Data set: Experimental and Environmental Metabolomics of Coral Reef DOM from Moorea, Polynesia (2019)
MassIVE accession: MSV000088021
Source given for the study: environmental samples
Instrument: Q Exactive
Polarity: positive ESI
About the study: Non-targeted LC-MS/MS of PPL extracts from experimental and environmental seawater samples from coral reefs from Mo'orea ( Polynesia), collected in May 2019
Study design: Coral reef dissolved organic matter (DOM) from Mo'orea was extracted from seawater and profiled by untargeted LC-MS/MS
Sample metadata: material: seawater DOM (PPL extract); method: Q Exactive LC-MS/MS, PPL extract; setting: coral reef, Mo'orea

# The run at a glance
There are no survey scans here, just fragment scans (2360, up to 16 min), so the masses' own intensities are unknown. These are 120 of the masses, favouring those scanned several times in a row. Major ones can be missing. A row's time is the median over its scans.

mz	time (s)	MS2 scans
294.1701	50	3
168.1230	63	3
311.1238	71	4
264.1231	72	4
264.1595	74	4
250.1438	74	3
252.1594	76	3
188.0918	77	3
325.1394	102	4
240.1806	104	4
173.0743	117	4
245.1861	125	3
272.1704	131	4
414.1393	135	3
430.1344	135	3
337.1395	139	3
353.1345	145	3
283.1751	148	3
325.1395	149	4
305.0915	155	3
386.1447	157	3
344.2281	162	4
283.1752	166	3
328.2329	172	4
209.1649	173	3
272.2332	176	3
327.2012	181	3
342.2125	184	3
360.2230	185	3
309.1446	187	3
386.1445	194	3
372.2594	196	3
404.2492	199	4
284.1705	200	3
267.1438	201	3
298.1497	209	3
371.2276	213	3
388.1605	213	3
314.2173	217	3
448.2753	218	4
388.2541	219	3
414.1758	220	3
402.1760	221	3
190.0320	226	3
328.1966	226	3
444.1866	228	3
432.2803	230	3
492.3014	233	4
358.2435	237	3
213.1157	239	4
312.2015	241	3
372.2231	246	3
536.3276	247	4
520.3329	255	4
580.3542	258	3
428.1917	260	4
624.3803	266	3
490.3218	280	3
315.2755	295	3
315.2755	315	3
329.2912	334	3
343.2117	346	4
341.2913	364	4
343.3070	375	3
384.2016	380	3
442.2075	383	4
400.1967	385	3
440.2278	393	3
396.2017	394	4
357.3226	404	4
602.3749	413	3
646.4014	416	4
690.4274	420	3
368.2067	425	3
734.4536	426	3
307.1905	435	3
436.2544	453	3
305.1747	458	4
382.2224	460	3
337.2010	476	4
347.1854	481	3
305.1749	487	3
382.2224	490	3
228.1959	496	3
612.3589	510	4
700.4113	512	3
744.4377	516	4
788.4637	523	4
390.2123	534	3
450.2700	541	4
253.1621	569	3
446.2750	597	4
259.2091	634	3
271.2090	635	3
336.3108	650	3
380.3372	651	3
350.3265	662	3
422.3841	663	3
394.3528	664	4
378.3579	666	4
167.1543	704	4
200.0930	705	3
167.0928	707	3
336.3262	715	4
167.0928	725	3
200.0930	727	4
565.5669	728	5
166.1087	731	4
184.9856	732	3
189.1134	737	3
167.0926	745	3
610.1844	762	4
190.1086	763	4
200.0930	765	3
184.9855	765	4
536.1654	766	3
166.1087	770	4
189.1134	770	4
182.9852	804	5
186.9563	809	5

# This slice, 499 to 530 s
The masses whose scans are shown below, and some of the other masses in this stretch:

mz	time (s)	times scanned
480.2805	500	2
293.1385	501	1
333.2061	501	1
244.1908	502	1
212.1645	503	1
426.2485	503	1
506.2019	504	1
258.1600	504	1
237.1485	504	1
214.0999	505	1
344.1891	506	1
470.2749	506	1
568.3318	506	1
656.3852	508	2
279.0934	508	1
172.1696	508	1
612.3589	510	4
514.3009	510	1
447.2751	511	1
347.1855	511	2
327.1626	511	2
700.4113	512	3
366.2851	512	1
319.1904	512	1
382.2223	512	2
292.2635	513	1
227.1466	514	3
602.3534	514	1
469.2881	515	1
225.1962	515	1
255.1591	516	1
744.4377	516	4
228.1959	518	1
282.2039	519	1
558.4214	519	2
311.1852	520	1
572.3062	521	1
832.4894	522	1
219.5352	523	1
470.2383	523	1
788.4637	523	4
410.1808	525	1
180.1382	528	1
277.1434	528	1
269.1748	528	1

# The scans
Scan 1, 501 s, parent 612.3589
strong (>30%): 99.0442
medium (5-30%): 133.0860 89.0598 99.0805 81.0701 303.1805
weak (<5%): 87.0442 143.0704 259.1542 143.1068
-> Ion C28H54NO13+, likely [M+NH4]+ of C28H50O13; structure open. Confidence 0.98. Class: Carboxylic acids and derivatives.
Annotated peaks: m/z 81.0701 C6H9+; m/z 87.0442 C4H7O2+; m/z 89.0598 C4H9O2+; m/z 99.0442 C5H7O2+; m/z 99.0805 C6H11O+; m/z 133.0860 C6H13O3+; m/z 303.1805 C15H27O6+

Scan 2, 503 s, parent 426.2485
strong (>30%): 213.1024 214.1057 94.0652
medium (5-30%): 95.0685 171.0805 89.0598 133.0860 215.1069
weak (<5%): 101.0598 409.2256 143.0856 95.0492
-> Best ion formula, uncertain: C22H36NO7+.

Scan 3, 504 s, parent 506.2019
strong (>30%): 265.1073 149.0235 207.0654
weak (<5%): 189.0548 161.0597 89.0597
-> Ion C25H32NO10+, likely [M+NH4]+ of C25H28O10; structure open. Confidence 0.94.
Ranked candidates for C25H28O10 [M+NH4]+: CC(O)COC(=O)c1ccc(C(=O)OCC(C)OC(=O)c2ccc(C(=O)OCC(C)O)cc2)cc1 0.06; CC(O)COC(=O)c1ccccc1C(=O)OCC(C)OC(=O)c1ccccc1C(=O)OCC(C)O (in silico) 0.04; other 0.90
Annotated peaks: m/z 149.0235 C8H5O3+; m/z 189.0548 C11H9O3+; m/z 207.0654 C11H11O4+; m/z 265.1073 C14H17O5+

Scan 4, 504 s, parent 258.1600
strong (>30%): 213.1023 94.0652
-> Best ion formula, uncertain: C15H20N3O+. Confidence 0.59.
Annotated peaks: m/z 94.0652 C6H8N+; m/z 213.1023 C13H13N2O+ (loss of C2H7N)

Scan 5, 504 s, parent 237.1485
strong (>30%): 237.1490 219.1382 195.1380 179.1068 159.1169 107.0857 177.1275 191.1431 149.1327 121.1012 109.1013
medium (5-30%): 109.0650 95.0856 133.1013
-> Ion C14H21O3+, likely [M+H]+ of C14H20O3; structure open. Confidence 0.77.
Annotated peaks: m/z 95.0856 C7H11+; m/z 107.0857 C8H11+; m/z 109.0650 C7H9O+; m/z 109.1013 C8H13+; m/z 121.1012 C9H13+; m/z 133.1013 C10H13+; m/z 149.1327 C11H17+ (loss of C3H4O3); m/z 159.1169 C12H15+ (loss of C2H6O3); m/z 177.1275 C12H17O+ (loss of C2H4O2); m/z 179.1068 C11H15O2+ (loss of C3H6O); m/z 191.1431 C13H19O+ (loss of CH2O2); m/z 195.1380 C12H19O2+ (loss of C2H2O); m/z 219.1382 C14H19O2+ (loss of H2O); m/z 237.1490 precursor

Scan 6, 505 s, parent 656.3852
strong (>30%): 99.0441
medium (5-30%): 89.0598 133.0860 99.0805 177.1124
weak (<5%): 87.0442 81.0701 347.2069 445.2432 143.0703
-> Ion C30H58NO14+, likely [M+NH4]+ of C30H54O14; structure open. Confidence 0.99.
Annotated peaks: m/z 81.0701 C6H9+; m/z 87.0442 C4H7O2+; m/z 89.0598 C4H9O2+; m/z 99.0441 C5H7O2+; m/z 99.0805 C6H11O+; m/z 133.0860 C6H13O3+; m/z 177.1124 C8H17O4+; m/z 347.2069 C17H31O7+

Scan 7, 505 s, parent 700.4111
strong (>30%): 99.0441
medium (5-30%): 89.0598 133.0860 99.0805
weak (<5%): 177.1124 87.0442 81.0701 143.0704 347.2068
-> Ion C32H62NO15+, likely [M+NH4]+ of C32H58O15; structure open. Confidence 0.99. Class: Carboxylic acids and derivatives.
Annotated peaks: m/z 81.0701 C6H9+; m/z 87.0442 C4H7O2+; m/z 89.0598 C4H9O2+; m/z 99.0441 C5H7O2+; m/z 99.0805 C6H11O+; m/z 133.0860 C6H13O3+; m/z 177.1124 C8H17O4+

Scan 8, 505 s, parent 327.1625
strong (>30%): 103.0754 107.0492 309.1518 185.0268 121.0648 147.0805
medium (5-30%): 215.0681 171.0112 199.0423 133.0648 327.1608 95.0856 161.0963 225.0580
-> Best ion formula, uncertain: C17H27O4S+. Confidence 0.76.
Annotated peaks: m/z 95.0856 C7H11+; m/z 103.0754 C5H11O2+; m/z 107.0492 C7H7O+; m/z 121.0648 C8H9O+; m/z 133.0648 C9H9O+; m/z 147.0805 C10H11O+; m/z 161.0963 C11H13O+; m/z 171.0112 C7H7O3S+; m/z 185.0268 C8H9O3S+; m/z 199.0423 C9H11O3S+; m/z 225.0580 C11H13O3S+; m/z 309.1518 C17H25O3S+ (loss of H2O); m/z 327.1608 precursor

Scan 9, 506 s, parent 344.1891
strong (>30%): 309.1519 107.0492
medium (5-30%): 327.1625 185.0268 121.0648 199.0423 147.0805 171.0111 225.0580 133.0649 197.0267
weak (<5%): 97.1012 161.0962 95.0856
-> Best ion formula, uncertain: C17H30NO4S+. Confidence 0.88.
Annotated peaks: m/z 95.0856 C7H11+; m/z 97.1012 C7H13+; m/z 107.0492 C7H7O+; m/z 121.0648 C8H9O+; m/z 133.0649 C9H9O+; m/z 147.0805 C10H11O+; m/z 161.0962 C11H13O+; m/z 171.0111 C7H7O3S+; m/z 185.0268 C8H9O3S+; m/z 199.0423 C9H11O3S+; m/z 309.1519 C17H25O3S+ (loss of H2O + NH3); m/z 327.1625 C17H27O4S+ (loss of NH3)

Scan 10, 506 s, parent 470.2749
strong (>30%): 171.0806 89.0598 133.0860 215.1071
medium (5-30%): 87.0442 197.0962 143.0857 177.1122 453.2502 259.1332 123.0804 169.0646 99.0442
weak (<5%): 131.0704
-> Ion C24H40NO8+, likely [M+NH4]+ of C24H36O8; structure open. Confidence 0.99.
Annotated peaks: m/z 87.0442 C4H7O2+; m/z 89.0598 C4H9O2+; m/z 99.0442 C5H7O2+; m/z 123.0804 C8H11O+; m/z 131.0704 C6H11O3+; m/z 133.0860 C6H13O3+; m/z 143.0857 C11H11+; m/z 169.0646 C12H9O+; m/z 171.0806 C12H11O+; m/z 177.1122 C8H17O4+; m/z 197.0962 C14H13O+; m/z 215.1071 C14H15O2+

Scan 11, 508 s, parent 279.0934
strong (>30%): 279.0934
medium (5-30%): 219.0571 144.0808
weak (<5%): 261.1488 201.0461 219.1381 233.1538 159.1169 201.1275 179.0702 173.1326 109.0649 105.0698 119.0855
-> Best ion formula, uncertain: C18H16OP+.

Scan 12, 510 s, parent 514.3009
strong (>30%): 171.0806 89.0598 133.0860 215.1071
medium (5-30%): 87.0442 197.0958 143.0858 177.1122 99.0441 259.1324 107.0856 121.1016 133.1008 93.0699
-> Ion C26H44NO9+, likely [M+NH4]+ of C26H40O9; structure open. Confidence 0.97.
Annotated peaks: m/z 87.0442 C4H7O2+; m/z 89.0598 C4H9O2+; m/z 93.0699 C7H9+; m/z 99.0441 C5H7O2+; m/z 107.0856 C8H11+; m/z 121.1016 C9H13+; m/z 133.0860 C6H13O3+; m/z 133.1008 C10H13+; m/z 143.0858 C11H11+; m/z 171.0806 C12H11O+; m/z 177.1122 C8H17O4+; m/z 197.0958 C14H13O+; m/z 215.1071 C14H15O2+; m/z 259.1324 C16H19O3+

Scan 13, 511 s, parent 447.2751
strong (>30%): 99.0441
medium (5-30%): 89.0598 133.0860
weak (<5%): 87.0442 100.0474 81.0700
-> By mass alone: 133.0860 C6H13O3+, 99.0441 C5H7O2+, 89.0598 C4H9O2+. Commonly read as 89.0598 (polyethylene glycol unit), though other structures fit. Tentative formulas, best first: C26H39O6+ 0.40.

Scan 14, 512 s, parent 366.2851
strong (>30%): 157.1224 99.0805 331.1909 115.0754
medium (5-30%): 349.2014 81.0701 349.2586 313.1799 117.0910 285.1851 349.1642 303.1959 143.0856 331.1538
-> Ion C18H40NO6+, likely [M+NH4]+ of C18H36O6; structure open. Confidence 0.82.
Annotated peaks: m/z 81.0701 C6H9+; m/z 99.0805 C6H11O+; m/z 115.0754 C6H11O2+; m/z 117.0910 C6H13O2+; m/z 143.0856 C11H11+; m/z 157.1224 C9H17O2+; m/z 349.2586 C18H37O6+ (loss of NH3)

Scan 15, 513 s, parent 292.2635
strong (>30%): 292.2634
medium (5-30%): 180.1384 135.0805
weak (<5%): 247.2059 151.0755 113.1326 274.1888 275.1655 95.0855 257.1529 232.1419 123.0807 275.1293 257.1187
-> Ion C19H34NO+, likely [M+H]+ of C19H33NO; structure open. Confidence 0.77.
Annotated peaks: m/z 95.0855 C7H11+; m/z 113.1326 C8H17+; m/z 123.0807 C8H11O+; m/z 135.0805 C9H11O+; m/z 180.1384 C11H18NO+; m/z 247.2059 C17H27O+ (loss of C2H7N); m/z 292.2634 precursor

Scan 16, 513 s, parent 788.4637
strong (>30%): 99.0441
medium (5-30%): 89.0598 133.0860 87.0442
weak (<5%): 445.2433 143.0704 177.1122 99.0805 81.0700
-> Ion C36H70NO17+, likely [M+NH4]+ of C36H66O17; structure open. Confidence 0.95.
Annotated peaks: m/z 87.0442 C4H7O2+; m/z 89.0598 C4H9O2+; m/z 99.0441 C5H7O2+; m/z 133.0860 C6H13O3+

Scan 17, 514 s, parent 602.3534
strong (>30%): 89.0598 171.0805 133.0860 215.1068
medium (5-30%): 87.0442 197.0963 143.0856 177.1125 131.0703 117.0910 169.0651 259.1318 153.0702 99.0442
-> [M+NH4]+ of C30H48O11; a weak lead is OCCOCCOCCOCCOCCOCCOCCOCCOCCOCCOc1cccc2ccccc12 or something close to it. Confidence 0.51.
Ranked candidates for C30H48O11 [M+NH4]+: OCCOCCOCCOCCOCCOCCOCCOCCOCCOCCOc1cccc2ccccc12 0.20; OCCOCCOCCOCCOCCOCCOCCOCCOCCOCCOc1ccc2ccccc2c1 0.12; other 0.68
Annotated peaks: m/z 87.0442 C4H7O2+; m/z 89.0598 C4H9O2+; m/z 99.0442 C5H7O2+; m/z 117.0910 C6H13O2+; m/z 131.0703 C6H11O3+; m/z 133.0860 C6H13O3+; m/z 143.0856 C11H11+; m/z 153.0702 C12H9+; m/z 169.0651 C12H9O+; m/z 171.0805 C12H11O+; m/z 177.1125 C8H17O4+; m/z 197.0963 C14H13O+; m/z 215.1068 C14H15O2+

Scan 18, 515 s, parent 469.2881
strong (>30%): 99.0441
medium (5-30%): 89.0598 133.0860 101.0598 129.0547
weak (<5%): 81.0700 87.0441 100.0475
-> By mass alone: 133.0860 C6H13O3+, 129.0547 C6H9O3+, 101.0598 C5H9O2+, 99.0441 C5H7O2+, 89.0598 C4H9O2+. Commonly read as 89.0598 (polyethylene glycol unit), though other structures fit.

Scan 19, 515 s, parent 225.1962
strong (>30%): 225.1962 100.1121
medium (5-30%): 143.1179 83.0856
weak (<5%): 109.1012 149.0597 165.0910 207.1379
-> Likely Dicyclohexylurea, O=C(NC1CCCCC1)NC1CCCCC1 (C13H24N2O, [M+H]+). Confidence 0.71.
Ranked candidates for C13H24N2O [M+H]+: Dicyclohexylurea, O=C(NC1CCCCC1)NC1CCCCC1 0.71; other 0.29
Annotated peaks: m/z 83.0856 C6H11+ from *C1CCCCC1; m/z 100.1121 C6H14N+ from *NC1CCCCC1; m/z 109.1012 C8H13+; m/z 143.1179 C7H15N2O+ from *NC(=O)NC1CCCCC1; m/z 225.1962 precursor

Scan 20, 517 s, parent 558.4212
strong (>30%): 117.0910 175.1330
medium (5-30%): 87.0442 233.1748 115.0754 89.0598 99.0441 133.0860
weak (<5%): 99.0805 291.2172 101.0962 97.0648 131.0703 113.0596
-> Tentatively PPG (9), CC(O)COC(C)COC(C)COC(C)COC(C)COC(C)COC(C)COC(C)COC(C)CO (C27H56O10, [M+NH4]+). Confidence 0.65. Class: Organooxygen compounds.
Ranked candidates for C27H56O10 [M+NH4]+: PPG (9), CC(O)COC(C)COC(C)COC(C)COC(C)COC(C)COC(C)COC(C)COC(C)CO 0.65; other 0.35
Annotated peaks: m/z 87.0442 C4H7O2+; m/z 89.0598 C4H9O2+; m/z 99.0441 C5H7O2+; m/z 99.0805 C6H11O+; m/z 115.0754 C6H11O2+; m/z 117.0910 C6H13O2+; m/z 133.0860 C6H13O3+; m/z 175.1330 C9H19O3+; m/z 233.1748 C12H25O4+

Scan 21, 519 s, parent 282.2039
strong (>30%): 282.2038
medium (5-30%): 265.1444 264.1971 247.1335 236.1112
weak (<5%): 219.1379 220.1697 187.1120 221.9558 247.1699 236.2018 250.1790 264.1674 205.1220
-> Ion formula C14H29NNaO3+; adduct and structure open. Another ion of the same compound would help confirm this.

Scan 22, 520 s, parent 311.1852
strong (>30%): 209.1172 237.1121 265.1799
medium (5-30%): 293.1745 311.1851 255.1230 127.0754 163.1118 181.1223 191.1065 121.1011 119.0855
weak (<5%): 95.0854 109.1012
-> Ion formula C17H27O5+; adduct and structure open. Confidence 0.94.
Annotated peaks: m/z 95.0854 C7H11+; m/z 109.1012 C8H13+; m/z 119.0855 C9H11+; m/z 121.1011 C9H13+; m/z 127.0754 C7H11O2+; m/z 163.1118 C11H15O+; m/z 181.1223 C11H17O2+; m/z 191.1065 C12H15O2+; m/z 209.1172 C12H17O3+; m/z 237.1121 C13H17O4+ (loss of C4H10O); m/z 255.1230 C13H19O5+ (loss of C4H8); m/z 265.1799 C16H25O3+ (loss of CH2O2); m/z 293.1745 C17H25O4+ (loss of H2O); m/z 311.1851 precursor

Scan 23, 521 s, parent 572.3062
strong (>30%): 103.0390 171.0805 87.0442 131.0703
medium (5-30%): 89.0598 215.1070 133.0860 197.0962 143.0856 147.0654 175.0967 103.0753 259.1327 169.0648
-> Ion C28H46NO11+, likely [M+NH4]+ of C28H42O11; structure open. Confidence 0.98.
Ranked candidates for C28H42O11 [M+NH4]+: O=C(O)COCCOCCOCCOCCOCCOCCOCCOCCOc1cccc2ccccc12 (in silico) 0.07; O=C(O)COCCOCCOCCOCCOCCOCCOCCOCCOc1ccc2ccccc2c1 (in silico) 0.03; other 0.90
Annotated peaks: m/z 87.0442 C4H7O2+; m/z 89.0598 C4H9O2+; m/z 103.0390 C4H7O3+; m/z 103.0753 C5H11O2+; m/z 131.0703 C6H11O3+; m/z 133.0860 C6H13O3+; m/z 143.0856 C11H11+; m/z 147.0654 C6H11O4+; m/z 169.0648 C12H9O+; m/z 171.0805 C12H11O+; m/z 175.0967 C8H15O4+; m/z 197.0962 C14H13O+; m/z 215.1070 C14H15O2+; m/z 259.1327 C16H19O3+

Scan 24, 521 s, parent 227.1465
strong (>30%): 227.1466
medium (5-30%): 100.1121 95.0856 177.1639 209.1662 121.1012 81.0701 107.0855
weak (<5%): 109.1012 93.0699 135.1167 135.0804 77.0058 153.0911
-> Ion C13H23OS+, likely [M+H]+ of C13H22OS; structure open. This scan alone may not settle the call. Confidence 0.82.
Annotated peaks: m/z 77.0058 C2H5OS+; m/z 81.0701 C6H9+; m/z 93.0699 C7H9+; m/z 95.0856 C7H11+; m/z 107.0855 C8H11+; m/z 109.1012 C8H13+; m/z 121.1012 C9H13+; m/z 135.0804 C9H11O+; m/z 135.1167 C10H15+ (loss of C3H8OS); m/z 177.1639 C13H21+ (loss of H2OS); m/z 227.1466 precursor

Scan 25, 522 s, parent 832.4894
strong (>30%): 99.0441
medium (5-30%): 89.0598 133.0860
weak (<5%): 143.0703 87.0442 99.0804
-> Ion C38H74NO18+, likely [M+NH4]+ of C38H70O18; structure open. Confidence 0.74.
Annotated peaks: m/z 89.0598 C4H9O2+; m/z 99.0441 C5H7O2+; m/z 133.0860 C6H13O3+; m/z 143.0703 C7H11O3+

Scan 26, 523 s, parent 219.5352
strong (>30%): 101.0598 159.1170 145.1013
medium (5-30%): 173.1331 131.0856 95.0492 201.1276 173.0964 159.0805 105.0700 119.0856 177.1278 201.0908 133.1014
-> Unknown.

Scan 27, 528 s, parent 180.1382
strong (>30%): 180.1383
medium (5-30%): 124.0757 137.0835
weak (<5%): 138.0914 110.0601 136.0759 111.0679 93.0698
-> Ion formula C11H18NO+; adduct and structure open. Confidence 1.00.
Annotated peaks: m/z 110.0601 C6H8NO+ (loss of C5H10); m/z 124.0757 C7H10NO+ (loss of C4H8); m/z 137.0835 C8H11NO+•; m/z 138.0914 C8H12NO+ (loss of C3H6); m/z 180.1383 precursor

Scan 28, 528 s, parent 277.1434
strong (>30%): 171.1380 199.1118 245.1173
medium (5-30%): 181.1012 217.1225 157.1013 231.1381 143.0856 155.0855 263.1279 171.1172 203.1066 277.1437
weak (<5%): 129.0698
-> Ion formula C16H21O4+; adduct and structure open. Confidence 1.00.
Annotated peaks: m/z 129.0698 C10H9+; m/z 143.0856 C11H11+; m/z 155.0855 C12H11+; m/z 157.1013 C12H13+; m/z 171.1172 C13H15+; m/z 181.1012 C14H13+; m/z 199.1118 C14H15O+ (loss of C2H6O3); m/z 203.1066 C13H15O2+ (loss of C3H6O2); m/z 217.1225 C14H17O2+ (loss of C2H4O2); m/z 231.1381 C15H19O2+ (loss of CH2O2); m/z 245.1173 C15H17O3+ (loss of CH4O); m/z 263.1279 C15H19O4+ (loss of CH2); m/z 277.1437 precursor

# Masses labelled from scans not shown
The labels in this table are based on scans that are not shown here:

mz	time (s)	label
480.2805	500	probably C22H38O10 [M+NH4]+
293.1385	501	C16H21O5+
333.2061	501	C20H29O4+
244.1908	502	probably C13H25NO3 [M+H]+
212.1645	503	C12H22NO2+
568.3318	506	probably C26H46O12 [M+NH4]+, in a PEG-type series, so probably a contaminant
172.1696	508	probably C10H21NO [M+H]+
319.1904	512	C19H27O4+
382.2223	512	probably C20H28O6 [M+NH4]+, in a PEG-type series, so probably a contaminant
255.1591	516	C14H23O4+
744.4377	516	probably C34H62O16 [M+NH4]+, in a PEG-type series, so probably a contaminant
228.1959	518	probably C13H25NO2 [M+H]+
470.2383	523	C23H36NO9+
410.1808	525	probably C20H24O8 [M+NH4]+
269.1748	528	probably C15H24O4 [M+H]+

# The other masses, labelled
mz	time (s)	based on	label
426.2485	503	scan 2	tentatively C22H36NO7+, in a PEG-type series, so probably a contaminant
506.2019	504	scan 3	probably C25H28O10 [M+NH4]+
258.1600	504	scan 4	tentatively C15H20N3O+
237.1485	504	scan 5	probably C14H20O3 [M+H]+
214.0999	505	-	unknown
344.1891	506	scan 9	tentatively C17H30NO4S+
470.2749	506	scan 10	probably C24H36O8 [M+NH4]+, in a PEG-type series, so probably a contaminant
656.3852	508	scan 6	probably C30H54O14 [M+NH4]+, in a PEG-type series, so probably a contaminant
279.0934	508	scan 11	tentatively C18H16OP+
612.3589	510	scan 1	probably C28H50O13 [M+NH4]+, in a PEG-type series, so probably a contaminant
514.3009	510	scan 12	probably C26H40O9 [M+NH4]+, in a PEG-type series, so probably a contaminant
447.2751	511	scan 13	unknown
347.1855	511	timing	probably [M+H-H2O]+ of the molecule that gives 382.2223 (C20H28O6), in a PEG-type series, so probably a contaminant
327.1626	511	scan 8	tentatively C17H27O4S+
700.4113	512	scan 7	probably C32H58O15 [M+NH4]+, in a PEG-type series, so probably a contaminant
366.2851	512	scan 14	probably C18H36O6 [M+NH4]+
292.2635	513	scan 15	probably C19H33NO [M+H]+
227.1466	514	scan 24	probably C13H22OS [M+H]+
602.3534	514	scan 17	tentatively OCCOCCOCCOCCOCCOCCOCCOCCOCCOCCOc1cccc2ccccc12 or an isomer, C30H48O11 [M+NH4]+, usually a lab contaminant
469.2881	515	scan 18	unknown
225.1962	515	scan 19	likely Dicyclohexylurea, C13H24N2O [M+H]+, usually a lab contaminant
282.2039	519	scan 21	probably C14H29NNaO3+
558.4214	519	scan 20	tentatively PPG (9), C27H56O10 [M+NH4]+, usually a lab contaminant
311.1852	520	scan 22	C17H27O5+
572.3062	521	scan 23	probably C28H42O11 [M+NH4]+
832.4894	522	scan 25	probably C38H70O18 [M+NH4]+, in a PEG-type series, so probably a contaminant
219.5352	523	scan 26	unknown
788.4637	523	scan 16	probably C36H66O17 [M+NH4]+, in a PEG-type series, so probably a contaminant
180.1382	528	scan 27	C11H18NO+
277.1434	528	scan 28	C16H21O4+

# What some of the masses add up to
- At 512 s, 2 masses probably come from one molecule, C20H28O6, in a PEG-type series, so probably a contaminant: 382.2223 [M+NH4]+ and 347.1855 [M+H-H2O]+.